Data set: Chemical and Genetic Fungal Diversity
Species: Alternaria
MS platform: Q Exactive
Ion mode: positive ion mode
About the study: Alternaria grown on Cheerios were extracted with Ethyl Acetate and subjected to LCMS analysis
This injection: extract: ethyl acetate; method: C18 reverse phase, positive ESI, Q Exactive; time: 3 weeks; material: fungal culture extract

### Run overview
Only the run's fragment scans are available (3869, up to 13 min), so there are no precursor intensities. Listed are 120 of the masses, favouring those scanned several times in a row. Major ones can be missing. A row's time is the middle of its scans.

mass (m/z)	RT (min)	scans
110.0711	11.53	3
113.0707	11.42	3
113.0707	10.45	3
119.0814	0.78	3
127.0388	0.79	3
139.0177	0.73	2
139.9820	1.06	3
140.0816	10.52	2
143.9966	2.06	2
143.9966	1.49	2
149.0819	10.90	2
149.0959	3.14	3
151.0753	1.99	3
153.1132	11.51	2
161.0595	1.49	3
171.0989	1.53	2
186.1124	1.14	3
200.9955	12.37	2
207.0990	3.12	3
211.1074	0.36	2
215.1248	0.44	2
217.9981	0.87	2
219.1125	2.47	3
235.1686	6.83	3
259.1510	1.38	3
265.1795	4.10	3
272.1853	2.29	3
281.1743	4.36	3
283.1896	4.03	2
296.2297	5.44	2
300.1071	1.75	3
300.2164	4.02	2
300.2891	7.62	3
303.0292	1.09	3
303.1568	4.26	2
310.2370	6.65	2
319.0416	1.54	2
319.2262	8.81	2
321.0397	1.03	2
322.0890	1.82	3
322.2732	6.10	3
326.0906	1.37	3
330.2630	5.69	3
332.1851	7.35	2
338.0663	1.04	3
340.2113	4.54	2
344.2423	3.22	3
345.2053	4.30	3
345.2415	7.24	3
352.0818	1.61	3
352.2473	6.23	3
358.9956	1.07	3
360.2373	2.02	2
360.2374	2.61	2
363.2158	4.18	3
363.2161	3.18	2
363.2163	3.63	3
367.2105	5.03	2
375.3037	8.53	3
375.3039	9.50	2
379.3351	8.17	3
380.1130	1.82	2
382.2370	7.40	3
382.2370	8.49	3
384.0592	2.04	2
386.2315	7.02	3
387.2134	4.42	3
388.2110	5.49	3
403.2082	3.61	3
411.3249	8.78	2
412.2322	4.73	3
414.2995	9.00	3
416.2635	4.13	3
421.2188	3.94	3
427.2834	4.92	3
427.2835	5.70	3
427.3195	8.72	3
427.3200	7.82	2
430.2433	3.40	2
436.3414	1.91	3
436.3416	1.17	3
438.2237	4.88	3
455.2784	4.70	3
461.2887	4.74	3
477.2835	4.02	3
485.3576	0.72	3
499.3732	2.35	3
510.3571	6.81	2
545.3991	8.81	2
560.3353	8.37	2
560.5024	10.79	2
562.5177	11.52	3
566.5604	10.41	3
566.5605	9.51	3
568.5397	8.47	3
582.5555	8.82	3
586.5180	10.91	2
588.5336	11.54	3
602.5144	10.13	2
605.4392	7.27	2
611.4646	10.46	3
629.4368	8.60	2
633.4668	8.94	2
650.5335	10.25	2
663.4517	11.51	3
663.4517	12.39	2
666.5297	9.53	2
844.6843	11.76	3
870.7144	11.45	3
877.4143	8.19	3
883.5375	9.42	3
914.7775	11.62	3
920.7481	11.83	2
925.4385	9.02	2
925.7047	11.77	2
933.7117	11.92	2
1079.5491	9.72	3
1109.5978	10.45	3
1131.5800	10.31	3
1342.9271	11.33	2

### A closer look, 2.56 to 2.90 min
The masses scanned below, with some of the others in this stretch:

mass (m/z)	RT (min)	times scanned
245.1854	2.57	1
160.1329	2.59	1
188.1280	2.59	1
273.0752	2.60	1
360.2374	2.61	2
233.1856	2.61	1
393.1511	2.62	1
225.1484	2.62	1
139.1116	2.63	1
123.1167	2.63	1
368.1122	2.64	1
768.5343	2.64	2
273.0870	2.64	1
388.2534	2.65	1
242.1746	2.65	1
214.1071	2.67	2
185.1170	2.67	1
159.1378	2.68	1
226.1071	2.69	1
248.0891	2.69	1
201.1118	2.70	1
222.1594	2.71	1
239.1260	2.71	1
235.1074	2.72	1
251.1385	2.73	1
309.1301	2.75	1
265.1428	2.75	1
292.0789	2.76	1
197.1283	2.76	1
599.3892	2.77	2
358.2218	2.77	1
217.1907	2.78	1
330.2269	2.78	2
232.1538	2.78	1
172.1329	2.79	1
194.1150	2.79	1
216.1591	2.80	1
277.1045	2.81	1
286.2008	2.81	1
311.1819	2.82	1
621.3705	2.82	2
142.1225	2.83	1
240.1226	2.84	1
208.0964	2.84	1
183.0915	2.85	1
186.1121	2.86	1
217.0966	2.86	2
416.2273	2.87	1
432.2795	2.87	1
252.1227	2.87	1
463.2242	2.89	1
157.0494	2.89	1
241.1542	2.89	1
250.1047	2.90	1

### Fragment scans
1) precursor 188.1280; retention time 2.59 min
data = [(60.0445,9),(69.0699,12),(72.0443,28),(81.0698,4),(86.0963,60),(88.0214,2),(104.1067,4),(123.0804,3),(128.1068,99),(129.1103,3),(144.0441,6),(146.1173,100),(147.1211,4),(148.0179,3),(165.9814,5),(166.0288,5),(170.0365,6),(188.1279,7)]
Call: Ion formula C9H18NO3+; adduct and structure open. (p = 1.00). Class: Carboxylic acids and derivatives. Possibly formed in the source.
Peak formulas, by exact mass: m/z 60.0445 C2H6NO+ | m/z 69.0699 C5H9+ | m/z 72.0443 C3H6NO+ | m/z 86.0963 C5H12N+ | m/z 128.1068 C7H14NO+ | m/z 146.1173 C7H16NO2+ | m/z 188.1279 precursor

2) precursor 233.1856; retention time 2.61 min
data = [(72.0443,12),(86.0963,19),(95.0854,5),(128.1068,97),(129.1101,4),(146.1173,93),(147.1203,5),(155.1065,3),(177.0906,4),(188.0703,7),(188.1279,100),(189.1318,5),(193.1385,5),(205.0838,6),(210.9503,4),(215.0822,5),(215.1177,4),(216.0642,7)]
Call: Ion formula C11H25N2O3+; adduct and structure open. (p = 0.97).
Ranked candidates for C11H21NO3 [M+NH4]+: 0.18 7-(butanoylamino)heptanoic acid, CCCC(=O)NCCCCCCC(=O)O | 0.82 other
Peak formulas, by exact mass: m/z 72.0443 C3H6NO+ | m/z 86.0963 C5H12N+ | m/z 95.0854 C7H11+ | m/z 128.1068 C7H14NO+ | m/z 146.1173 C7H16NO2+ | m/z 188.1279 C9H18NO3+

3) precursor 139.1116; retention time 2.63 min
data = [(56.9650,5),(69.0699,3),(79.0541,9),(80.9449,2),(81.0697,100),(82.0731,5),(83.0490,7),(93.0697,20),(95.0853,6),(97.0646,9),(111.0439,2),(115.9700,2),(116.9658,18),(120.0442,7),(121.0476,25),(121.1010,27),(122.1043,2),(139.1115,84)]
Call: Ion formula C9H15O+; adduct and structure open. (p = 1.00).
Peak formulas, by exact mass: m/z 79.0541 C6H7+ | m/z 81.0697 C6H9+ | m/z 83.0490 C5H7O+ | m/z 93.0697 C7H9+ | m/z 95.0853 C7H11+ | m/z 97.0646 C6H9O+ | m/z 139.1115 precursor

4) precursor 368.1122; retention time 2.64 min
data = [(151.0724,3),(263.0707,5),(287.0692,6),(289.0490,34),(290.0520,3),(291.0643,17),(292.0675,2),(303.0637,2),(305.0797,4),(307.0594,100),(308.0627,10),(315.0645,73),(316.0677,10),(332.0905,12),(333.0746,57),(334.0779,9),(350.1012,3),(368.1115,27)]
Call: Likely formula C20H17NO6 ([M+H]+, ion C20H18NO6+). (p = 0.96). Class: Naphthacenes.
Ranked candidates for C20H17NO6 [M+H]+: 0.09 CC(O)C1(N)CC(=O)c2c(O)c3c(c(O)c2C1)C(=O)c1ccccc1C3=O (in silico) | 0.05 CC(=O)C1Cc2c(O)c3c(c(O)c2C(N)(O)C1)C(=O)c1ccccc1C3=O | 0.05 NCC(=O)C1Cc2c(O)c3c(c(O)c2C(O)C1)C(=O)c1ccccc1C3=O | 0.81 other
Peak formulas, by exact mass: m/z 263.0707 C17H11O3+ | m/z 287.0692 C19H11O3+ | m/z 291.0643 C18H11O4+ | m/z 305.0797 C19H13O4+ | m/z 307.0594 C18H11O5+ | m/z 315.0645 C20H11O4+ | m/z 332.0905 C20H14NO4+ | m/z 333.0746 C20H13O5+ | m/z 368.1115 precursor

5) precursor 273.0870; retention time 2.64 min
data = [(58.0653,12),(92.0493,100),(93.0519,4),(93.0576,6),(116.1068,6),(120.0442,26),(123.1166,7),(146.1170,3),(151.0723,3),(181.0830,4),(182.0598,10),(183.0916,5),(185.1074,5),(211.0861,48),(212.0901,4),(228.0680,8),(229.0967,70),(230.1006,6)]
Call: Precursor loses CO2 to 229.0967. Fragments with one fitting formula: 123.1166 C9H15+, 92.0493 C6H6N+, 58.0653 C3H8N+. Candidate ion formulas, none certain: C14H13N2O4+ 0.34. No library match.

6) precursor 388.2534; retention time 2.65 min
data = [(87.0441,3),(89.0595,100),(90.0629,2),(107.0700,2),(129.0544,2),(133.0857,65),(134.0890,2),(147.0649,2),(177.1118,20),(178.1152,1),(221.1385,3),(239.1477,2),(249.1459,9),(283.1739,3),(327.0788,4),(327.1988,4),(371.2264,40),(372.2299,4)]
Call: Best structure, with high confidence: Octaethylene glycol, OCCOCCOCCOCCOCCOCCOCCOCCO (C16H34O9, [M+NH4]+). (p = 0.91). Class: Organooxygen compounds.
Ranked candidates for C16H34O9 [M+NH4]+: 0.91 Octaethylene glycol, OCCOCCOCCOCCOCCOCCOCCOCCO | 0.09 other
Peak formulas, by exact mass: m/z 89.0595 C4H9O2+ from *CCOCCO | m/z 133.0857 C6H13O3+ from *CCOCCOCCO | m/z 177.1118 C8H17O4+ from *CCOCCOCCOCCO | m/z 371.2264 C16H35O9+

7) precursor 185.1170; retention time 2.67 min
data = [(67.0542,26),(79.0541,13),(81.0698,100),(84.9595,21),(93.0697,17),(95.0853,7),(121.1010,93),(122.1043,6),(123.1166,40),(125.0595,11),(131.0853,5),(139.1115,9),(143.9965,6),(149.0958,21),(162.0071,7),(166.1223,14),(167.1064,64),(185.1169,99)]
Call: Likely formula C10H16O3 ([M+H]+, ion C10H17O3+). (p = 0.94).
Peak formulas, by exact mass: m/z 67.0542 C5H7+ | m/z 79.0541 C6H7+ | m/z 81.0698 C6H9+ | m/z 93.0697 C7H9+ | m/z 95.0853 C7H11+ | m/z 123.1166 C9H15+ | m/z 125.0595 C7H9O2+ | m/z 131.0853 C10H11+ | m/z 139.1115 C9H15O+ | m/z 149.0958 C10H13O+ | m/z 167.1064 C10H15O2+ | m/z 185.1169 precursor

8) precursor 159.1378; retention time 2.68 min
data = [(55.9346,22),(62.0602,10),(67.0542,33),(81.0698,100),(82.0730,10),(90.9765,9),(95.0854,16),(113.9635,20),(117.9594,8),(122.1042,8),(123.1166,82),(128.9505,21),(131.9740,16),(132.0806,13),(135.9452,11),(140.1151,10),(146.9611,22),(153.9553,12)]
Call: Likely formula C9H18O2 ([M+H]+, ion C9H19O2+). (p = 0.93).
Peak formulas, by exact mass: m/z 67.0542 C5H7+ | m/z 81.0698 C6H9+ | m/z 95.0854 C7H11+ | m/z 123.1166 C9H15+

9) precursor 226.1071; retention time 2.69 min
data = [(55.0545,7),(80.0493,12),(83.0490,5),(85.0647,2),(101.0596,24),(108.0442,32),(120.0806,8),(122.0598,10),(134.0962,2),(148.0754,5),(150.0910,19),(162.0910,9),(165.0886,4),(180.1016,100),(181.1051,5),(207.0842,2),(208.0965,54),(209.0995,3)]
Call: Likely formula C11H15NO4 ([M+H]+, ion C11H16NO4+). (p = 1.00).
Ranked candidates for C11H15NO4 [M+H]+: 0.11 5-[2-formyl-5-(hydroxymethyl)pyrrol-1-yl]pentanoic acid, O=Cc1ccc(CO)n1CCCCC(=O)O (in silico) | 0.89 other
Peak formulas, by exact mass: m/z 55.0545 C4H7+ | m/z 80.0493 C5H6N+ | m/z 83.0490 C5H7O+ | m/z 101.0596 C5H9O2+ | m/z 108.0442 C6H6NO+ | m/z 120.0806 C8H10N+ | m/z 122.0598 C7H8NO+ | m/z 148.0754 C9H10NO+ | m/z 150.0910 C9H12NO+ | m/z 162.0910 C10H12NO+ | m/z 180.1016 C10H14NO2+ | m/z 208.0965 C11H14NO3+

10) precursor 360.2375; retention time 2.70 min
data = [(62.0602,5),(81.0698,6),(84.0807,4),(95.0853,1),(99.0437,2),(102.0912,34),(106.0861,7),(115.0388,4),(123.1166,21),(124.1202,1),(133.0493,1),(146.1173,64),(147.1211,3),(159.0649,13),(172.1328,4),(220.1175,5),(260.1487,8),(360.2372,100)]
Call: Likely formula C18H33NO6 ([M+H]+, ion C18H34NO6+). (p = 0.98).
Ranked candidates for C18H33NO6 [M+H]+: 0.04 COC(=O)CCC(=O)OC1CC(C)(C)N(OCC(C)(C)O)C(C)(C)C1 | 0.03 CC(C)(O)CON1C(C)(C)CC(OC(=O)CCCC(=O)O)CC1(C)C | 0.03 CC1(C)CC(O)CC(C)(C)N1CCOCCOC(=O)CCCC(=O)O (in silico) | 0.90 other
Peak formulas, by exact mass: m/z 62.0602 C2H8NO+ | m/z 81.0698 C6H9+ | m/z 84.0807 C5H10N+ | m/z 102.0912 C5H12NO+ | m/z 106.0861 C4H12NO2+ | m/z 115.0388 C5H7O3+ | m/z 123.1166 C9H15+ | m/z 146.1173 C7H16NO2+ | m/z 159.0649 C7H11O4+ | m/z 172.1328 C9H18NO2+ | m/z 220.1175 C9H18NO5+ | m/z 260.1487 C12H22NO5+ | m/z 360.2372 precursor

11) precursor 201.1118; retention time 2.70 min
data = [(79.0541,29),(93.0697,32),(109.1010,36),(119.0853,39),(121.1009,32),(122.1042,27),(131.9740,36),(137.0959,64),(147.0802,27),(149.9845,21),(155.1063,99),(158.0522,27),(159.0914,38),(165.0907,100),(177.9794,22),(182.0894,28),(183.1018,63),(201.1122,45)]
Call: Likely formula C10H16O4 ([M+H]+, ion C10H17O4+). (p = 0.90).
Peak formulas, by exact mass: m/z 79.0541 C6H7+ | m/z 93.0697 C7H9+ | m/z 109.1010 C8H13+ | m/z 119.0853 C9H11+ | m/z 137.0959 C9H13O+ | m/z 147.0802 C10H11O+ | m/z 155.1063 C9H15O2+ | m/z 165.0907 C10H13O2+ | m/z 183.1018 C10H15O3+ | m/z 201.1122 precursor

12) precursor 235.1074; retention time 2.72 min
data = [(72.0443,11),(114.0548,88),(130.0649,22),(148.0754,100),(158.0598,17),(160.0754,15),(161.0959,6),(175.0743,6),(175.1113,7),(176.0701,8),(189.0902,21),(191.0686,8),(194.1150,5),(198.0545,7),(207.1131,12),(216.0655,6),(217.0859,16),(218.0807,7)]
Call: Likely formula C12H14N2O3 ([M+H]+, ion C12H15N2O3+). (p = 0.75).
Ranked candidates for C12H14N2O3 [M+H]+: 0.38 N-[3-(2-formamidophenyl)-3-oxopropyl]acetamide, CC(=O)NCCC(=O)c1ccccc1NC=O | 0.62 other
Peak formulas, by exact mass: m/z 72.0443 C3H6NO+ | m/z 114.0548 C5H8NO2+ | m/z 130.0649 C9H8N+ | m/z 148.0754 C9H10NO+ | m/z 158.0598 C10H8NO+ | m/z 160.0754 C10H10NO+ | m/z 161.0959 C11H13O+ | m/z 175.0743 C11H11O2+ | m/z 176.0701 C10H10NO2+ | m/z 207.1131 C11H15N2O2+ | m/z 218.0807 C12H12NO3+

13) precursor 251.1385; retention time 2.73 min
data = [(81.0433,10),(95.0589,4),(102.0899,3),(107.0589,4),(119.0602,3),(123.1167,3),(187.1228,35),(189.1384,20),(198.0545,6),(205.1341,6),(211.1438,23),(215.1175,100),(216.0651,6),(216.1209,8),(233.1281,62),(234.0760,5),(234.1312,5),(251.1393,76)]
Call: Likely formula C13H18N2O3 ([M+H]+, ion C13H19N2O3+). (p = 0.82).
Peak formulas, by exact mass: m/z 187.1228 C12H15N2+ | m/z 189.1384 C12H17N2+ | m/z 205.1341 C12H17N2O+ | m/z 215.1175 C13H15N2O+ | m/z 233.1281 C13H17N2O2+ | m/z 251.1393 precursor

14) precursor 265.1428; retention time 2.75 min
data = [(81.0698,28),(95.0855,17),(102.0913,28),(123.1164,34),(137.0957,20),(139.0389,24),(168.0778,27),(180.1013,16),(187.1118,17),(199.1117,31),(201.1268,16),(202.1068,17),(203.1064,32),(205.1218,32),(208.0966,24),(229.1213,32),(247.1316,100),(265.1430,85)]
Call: Likely formula C15H20O4 ([M+H]+, ion C15H21O4+). (p = 1.00).
Peak formulas, by exact mass: m/z 81.0698 C6H9+ | m/z 95.0855 C7H11+ | m/z 123.1164 C9H15+ | m/z 137.0957 C9H13O+ | m/z 139.0389 C7H7O3+ | m/z 168.0778 C9H12O3+• | m/z 187.1118 C13H15O+ | m/z 199.1117 C14H15O+ | m/z 201.1268 C14H17O+ | m/z 203.1064 C13H15O2+ | m/z 205.1218 C13H17O2+ | m/z 229.1213 C15H17O2+ | m/z 247.1316 C15H19O3+ | m/z 265.1430 precursor

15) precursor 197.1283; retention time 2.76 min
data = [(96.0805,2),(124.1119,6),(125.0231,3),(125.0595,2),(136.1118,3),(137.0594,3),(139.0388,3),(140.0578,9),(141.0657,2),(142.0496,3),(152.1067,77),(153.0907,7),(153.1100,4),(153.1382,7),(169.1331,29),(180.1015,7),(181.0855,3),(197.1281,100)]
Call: Ion formula C10H17N2O2+; adduct and structure open. (p = 1.00).
Peak formulas, by exact mass: m/z 124.1119 C8H14N+ | m/z 137.0594 C8H9O2+ | m/z 140.0578 C6H8N2O2+• | m/z 152.1067 C9H14NO+ | m/z 153.0907 C9H13O2+ | m/z 153.1382 C9H17N2+ | m/z 169.1331 C9H17N2O+ | m/z 180.1015 C10H14NO2+ | m/z 197.1281 precursor

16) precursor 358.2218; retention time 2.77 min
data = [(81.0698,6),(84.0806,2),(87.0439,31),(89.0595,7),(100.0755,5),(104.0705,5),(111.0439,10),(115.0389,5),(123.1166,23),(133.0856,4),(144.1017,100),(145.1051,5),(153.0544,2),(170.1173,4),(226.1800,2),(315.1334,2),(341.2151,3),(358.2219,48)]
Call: Ion formula C18H32NO6+; adduct and structure open. (p = 0.91).
Peak formulas, by exact mass: m/z 81.0698 C6H9+ | m/z 87.0439 C4H7O2+ | m/z 89.0595 C4H9O2+ | m/z 100.0755 C5H10NO+ | m/z 104.0705 C4H10NO2+ | m/z 111.0439 C6H7O2+ | m/z 115.0389 C5H7O3+ | m/z 123.1166 C9H15+ | m/z 133.0856 C6H13O3+ | m/z 144.1017 C7H14NO2+ | m/z 170.1173 C9H16NO2+ | m/z 358.2219 precursor

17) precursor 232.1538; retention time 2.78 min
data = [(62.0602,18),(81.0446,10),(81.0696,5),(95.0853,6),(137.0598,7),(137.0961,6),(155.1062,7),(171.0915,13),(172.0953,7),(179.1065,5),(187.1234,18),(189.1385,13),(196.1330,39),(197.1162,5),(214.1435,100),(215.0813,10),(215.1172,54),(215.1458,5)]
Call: Ion formula C11H22NO4+; adduct and structure open. (p = 0.99).
Peak formulas, by exact mass: m/z 62.0602 C2H8NO+ | m/z 81.0696 C6H9+ | m/z 95.0853 C7H11+ | m/z 137.0598 C8H9O2+ | m/z 137.0961 C9H13O+ | m/z 155.1062 C9H15O2+ | m/z 179.1065 C11H15O2+ | m/z 196.1330 C11H18NO2+ | m/z 197.1162 C11H17O3+ | m/z 214.1435 C11H20NO3+

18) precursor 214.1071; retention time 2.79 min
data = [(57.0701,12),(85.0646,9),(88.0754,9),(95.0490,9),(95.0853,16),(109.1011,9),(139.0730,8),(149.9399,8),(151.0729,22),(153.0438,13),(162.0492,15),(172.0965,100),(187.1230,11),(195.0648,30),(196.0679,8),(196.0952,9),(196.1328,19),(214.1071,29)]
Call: Ion formula C10H16NO4+; adduct and structure open. (p = 1.00).
Peak formulas, by exact mass: m/z 57.0701 C4H9+ | m/z 85.0646 C5H9O+ | m/z 88.0754 C4H10NO+ | m/z 95.0490 C6H7O+ | m/z 95.0853 C7H11+ | m/z 109.1011 C8H13+ | m/z 172.0965 C8H14NO3+ | m/z 214.1071 precursor

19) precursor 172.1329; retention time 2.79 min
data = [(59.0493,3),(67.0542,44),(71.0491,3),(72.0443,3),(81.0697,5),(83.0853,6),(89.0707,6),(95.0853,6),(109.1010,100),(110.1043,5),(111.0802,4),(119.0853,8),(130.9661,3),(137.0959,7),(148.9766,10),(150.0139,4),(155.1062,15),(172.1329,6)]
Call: Ion formula C9H18NO2+; adduct and structure open. (p = 1.00).
Peak formulas, by exact mass: m/z 67.0542 C5H7+ | m/z 81.0697 C6H9+ | m/z 83.0853 C6H11+ | m/z 95.0853 C7H11+ | m/z 109.1010 C8H13+ | m/z 111.0802 C7H11O+ | m/z 119.0853 C9H11+ | m/z 137.0959 C9H13O+ | m/z 155.1062 C9H15O2+ | m/z 172.1329 precursor

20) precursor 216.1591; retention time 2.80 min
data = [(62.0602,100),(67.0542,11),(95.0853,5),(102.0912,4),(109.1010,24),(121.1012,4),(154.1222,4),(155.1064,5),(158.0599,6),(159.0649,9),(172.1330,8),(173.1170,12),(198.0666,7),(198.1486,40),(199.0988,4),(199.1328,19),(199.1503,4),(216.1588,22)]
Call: Likely formula C11H21NO3 ([M+H]+, ion C11H22NO3+). (p = 0.95). Class: Organonitrogen compounds.
Ranked candidates for C11H21NO3 [M+H]+: 0.11 O=CCCCCCCCC(=O)NCCO (in silico) | 0.07 CC(=O)CCCCCCC(=O)NCCO (in silico) | 0.82 other
Peak formulas, by exact mass: m/z 62.0602 C2H8NO+ | m/z 67.0542 C5H7+ | m/z 95.0853 C7H11+ | m/z 109.1010 C8H13+ | m/z 155.1064 C9H15O2+ | m/z 172.1330 C9H18NO2+ | m/z 173.1170 C9H17O3+ | m/z 198.1486 C11H20NO2+ | m/z 199.1328 C11H19O3+ | m/z 216.1588 precursor

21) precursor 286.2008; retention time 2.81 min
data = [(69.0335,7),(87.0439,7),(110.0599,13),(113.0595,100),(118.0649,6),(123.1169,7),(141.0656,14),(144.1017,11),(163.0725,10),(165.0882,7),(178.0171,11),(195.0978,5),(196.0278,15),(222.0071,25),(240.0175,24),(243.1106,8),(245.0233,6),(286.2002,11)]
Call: Best ion formula, uncertain: C15H28NO4+. (p = 0.85).
Peak formulas, by exact mass: m/z 69.0335 C4H5O+ | m/z 87.0439 C4H7O2+ | m/z 110.0599 C6H8NO+ | m/z 113.0595 C6H9O2+ | m/z 118.0649 C8H8N+ | m/z 123.1169 C9H15+ | m/z 144.1017 C7H14NO2+ | m/z 286.2002 precursor

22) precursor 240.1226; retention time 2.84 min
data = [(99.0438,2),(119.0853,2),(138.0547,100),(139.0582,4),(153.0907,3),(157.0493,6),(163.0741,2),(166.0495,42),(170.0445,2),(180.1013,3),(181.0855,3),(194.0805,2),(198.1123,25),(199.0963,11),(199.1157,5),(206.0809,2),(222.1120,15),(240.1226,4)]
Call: Likely formula C12H17NO4 ([M+H]+, ion C12H18NO4+). (p = 0.94).
Peak formulas, by exact mass: m/z 138.0547 C7H8NO2+ | m/z 157.0493 C7H9O4+ | m/z 166.0495 C8H8NO3+ | m/z 198.1123 C10H16NO3+ | m/z 199.0963 C10H15O4+ | m/z 222.1120 C12H16NO3+ | m/z 240.1226 precursor

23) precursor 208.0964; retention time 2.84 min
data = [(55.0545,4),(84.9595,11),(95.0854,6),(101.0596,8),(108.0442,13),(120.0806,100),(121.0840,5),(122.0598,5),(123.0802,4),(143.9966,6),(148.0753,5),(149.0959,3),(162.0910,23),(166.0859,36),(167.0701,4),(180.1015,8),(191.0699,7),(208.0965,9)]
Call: Tentative: N-acetylphenylalanine (C11H13NO3, [M+H]+), CC(=O)NC(Cc1ccccc1)C(=O)O, or a close isomer. (Organic acids and derivatives / Carboxylic acids and derivatives).
Peak formulas, by exact mass: m/z 120.0806 C8H10N+ | m/z 162.0910 C10H12NO+ | m/z 166.0859 C9H12NO2+ | m/z 208.0965 precursor

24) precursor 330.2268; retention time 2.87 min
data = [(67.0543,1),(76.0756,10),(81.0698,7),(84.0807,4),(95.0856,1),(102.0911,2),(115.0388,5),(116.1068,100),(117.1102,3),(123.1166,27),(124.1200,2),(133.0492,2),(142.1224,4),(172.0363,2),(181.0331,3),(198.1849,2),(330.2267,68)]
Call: Likely formula C17H31NO5 ([M+H]+, ion C17H32NO5+). (p = 0.97). Class: Fatty Acyls.
Ranked candidates for C17H31NO5 [M+H]+: 0.09 COCCN1C(C)(C)CC(OC(=O)CCCC(=O)O)CC1(C)C (in silico) | 0.06 COCCN1C(C)(C)CC(OC(=O)CCC(=O)OC)CC1(C)C (in silico) | 0.85 other
Peak formulas, by exact mass: m/z 76.0756 C3H10NO+ | m/z 81.0698 C6H9+ | m/z 84.0807 C5H10N+ | m/z 115.0388 C5H7O3+ | m/z 116.1068 C6H14NO+ | m/z 123.1166 C9H15+ | m/z 142.1224 C8H16NO+ | m/z 330.2267 precursor

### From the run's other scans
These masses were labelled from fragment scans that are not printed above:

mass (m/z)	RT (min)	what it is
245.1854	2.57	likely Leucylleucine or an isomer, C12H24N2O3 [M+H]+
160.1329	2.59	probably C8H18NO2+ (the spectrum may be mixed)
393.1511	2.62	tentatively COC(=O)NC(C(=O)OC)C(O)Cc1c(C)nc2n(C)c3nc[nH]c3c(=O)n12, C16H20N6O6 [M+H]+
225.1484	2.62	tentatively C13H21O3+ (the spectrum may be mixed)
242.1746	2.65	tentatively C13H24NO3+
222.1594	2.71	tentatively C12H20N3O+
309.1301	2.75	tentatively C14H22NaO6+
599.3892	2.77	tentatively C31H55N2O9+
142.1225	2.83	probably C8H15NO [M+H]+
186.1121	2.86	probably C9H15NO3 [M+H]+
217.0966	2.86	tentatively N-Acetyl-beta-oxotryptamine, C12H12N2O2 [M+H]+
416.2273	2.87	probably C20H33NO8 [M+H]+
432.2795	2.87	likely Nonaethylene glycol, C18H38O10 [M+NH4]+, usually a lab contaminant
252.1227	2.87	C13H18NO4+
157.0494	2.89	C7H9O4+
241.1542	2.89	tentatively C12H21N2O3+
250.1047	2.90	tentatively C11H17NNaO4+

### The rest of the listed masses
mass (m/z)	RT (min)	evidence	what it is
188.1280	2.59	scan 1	C9H18NO3+
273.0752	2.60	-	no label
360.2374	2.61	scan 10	probably C18H33NO6 [M+H]+
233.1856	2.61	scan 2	C11H25N2O3+
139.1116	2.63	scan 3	C9H15O+
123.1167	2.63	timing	probably [M+H-2H2O]+ of the molecule that gives 159.1378 (C9H18O2)
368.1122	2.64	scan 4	probably C20H17NO6 [M+H]+
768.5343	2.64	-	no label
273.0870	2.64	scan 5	no label
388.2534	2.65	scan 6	Octaethylene glycol, C16H34O9 [M+NH4]+, usually a lab contaminant
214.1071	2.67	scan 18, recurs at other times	C10H16NO4+ (perhaps background, or a peak's tail)
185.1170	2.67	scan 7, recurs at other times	probably C10H16O3 [M+H]+ (perhaps background, or a peak's tail)
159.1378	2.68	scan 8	probably C9H18O2 [M+H]+
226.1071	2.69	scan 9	probably C11H15NO4 [M+H]+
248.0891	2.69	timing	probably [M+Na]+ of the molecule that gives 226.1071 (C11H15NO4)
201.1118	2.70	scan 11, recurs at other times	probably C10H16O4 [M+H]+ (perhaps background, or a peak's tail)
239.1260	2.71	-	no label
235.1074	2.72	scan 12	probably C12H14N2O3 [M+H]+
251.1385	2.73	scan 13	probably C13H18N2O3 [M+H]+
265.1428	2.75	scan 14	probably C15H20O4 [M+H]+
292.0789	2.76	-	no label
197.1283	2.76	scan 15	C10H17N2O2+
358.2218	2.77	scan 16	C18H32NO6+
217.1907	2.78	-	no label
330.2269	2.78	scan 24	probably C17H31NO5 [M+H]+
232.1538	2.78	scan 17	C11H22NO4+
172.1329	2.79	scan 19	C9H18NO2+
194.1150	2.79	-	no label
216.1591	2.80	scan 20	probably C11H21NO3 [M+H]+
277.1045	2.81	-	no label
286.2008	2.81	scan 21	tentatively C15H28NO4+
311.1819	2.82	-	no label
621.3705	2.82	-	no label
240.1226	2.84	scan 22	probably C12H17NO4 [M+H]+
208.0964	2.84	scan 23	tentatively N-acetylphenylalanine or an isomer, C11H13NO3 [M+H]+
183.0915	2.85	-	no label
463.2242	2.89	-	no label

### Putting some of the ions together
- At 2.68 min, 2 masses probably come from one molecule, C9H18O2: 159.1378 [M+H]+ and 123.1167 [M+H-2H2O]+.
- At 2.69 min, 2 masses probably come from one molecule, C11H15NO4: 226.1071 [M+H]+ and 248.0891 [M+Na]+.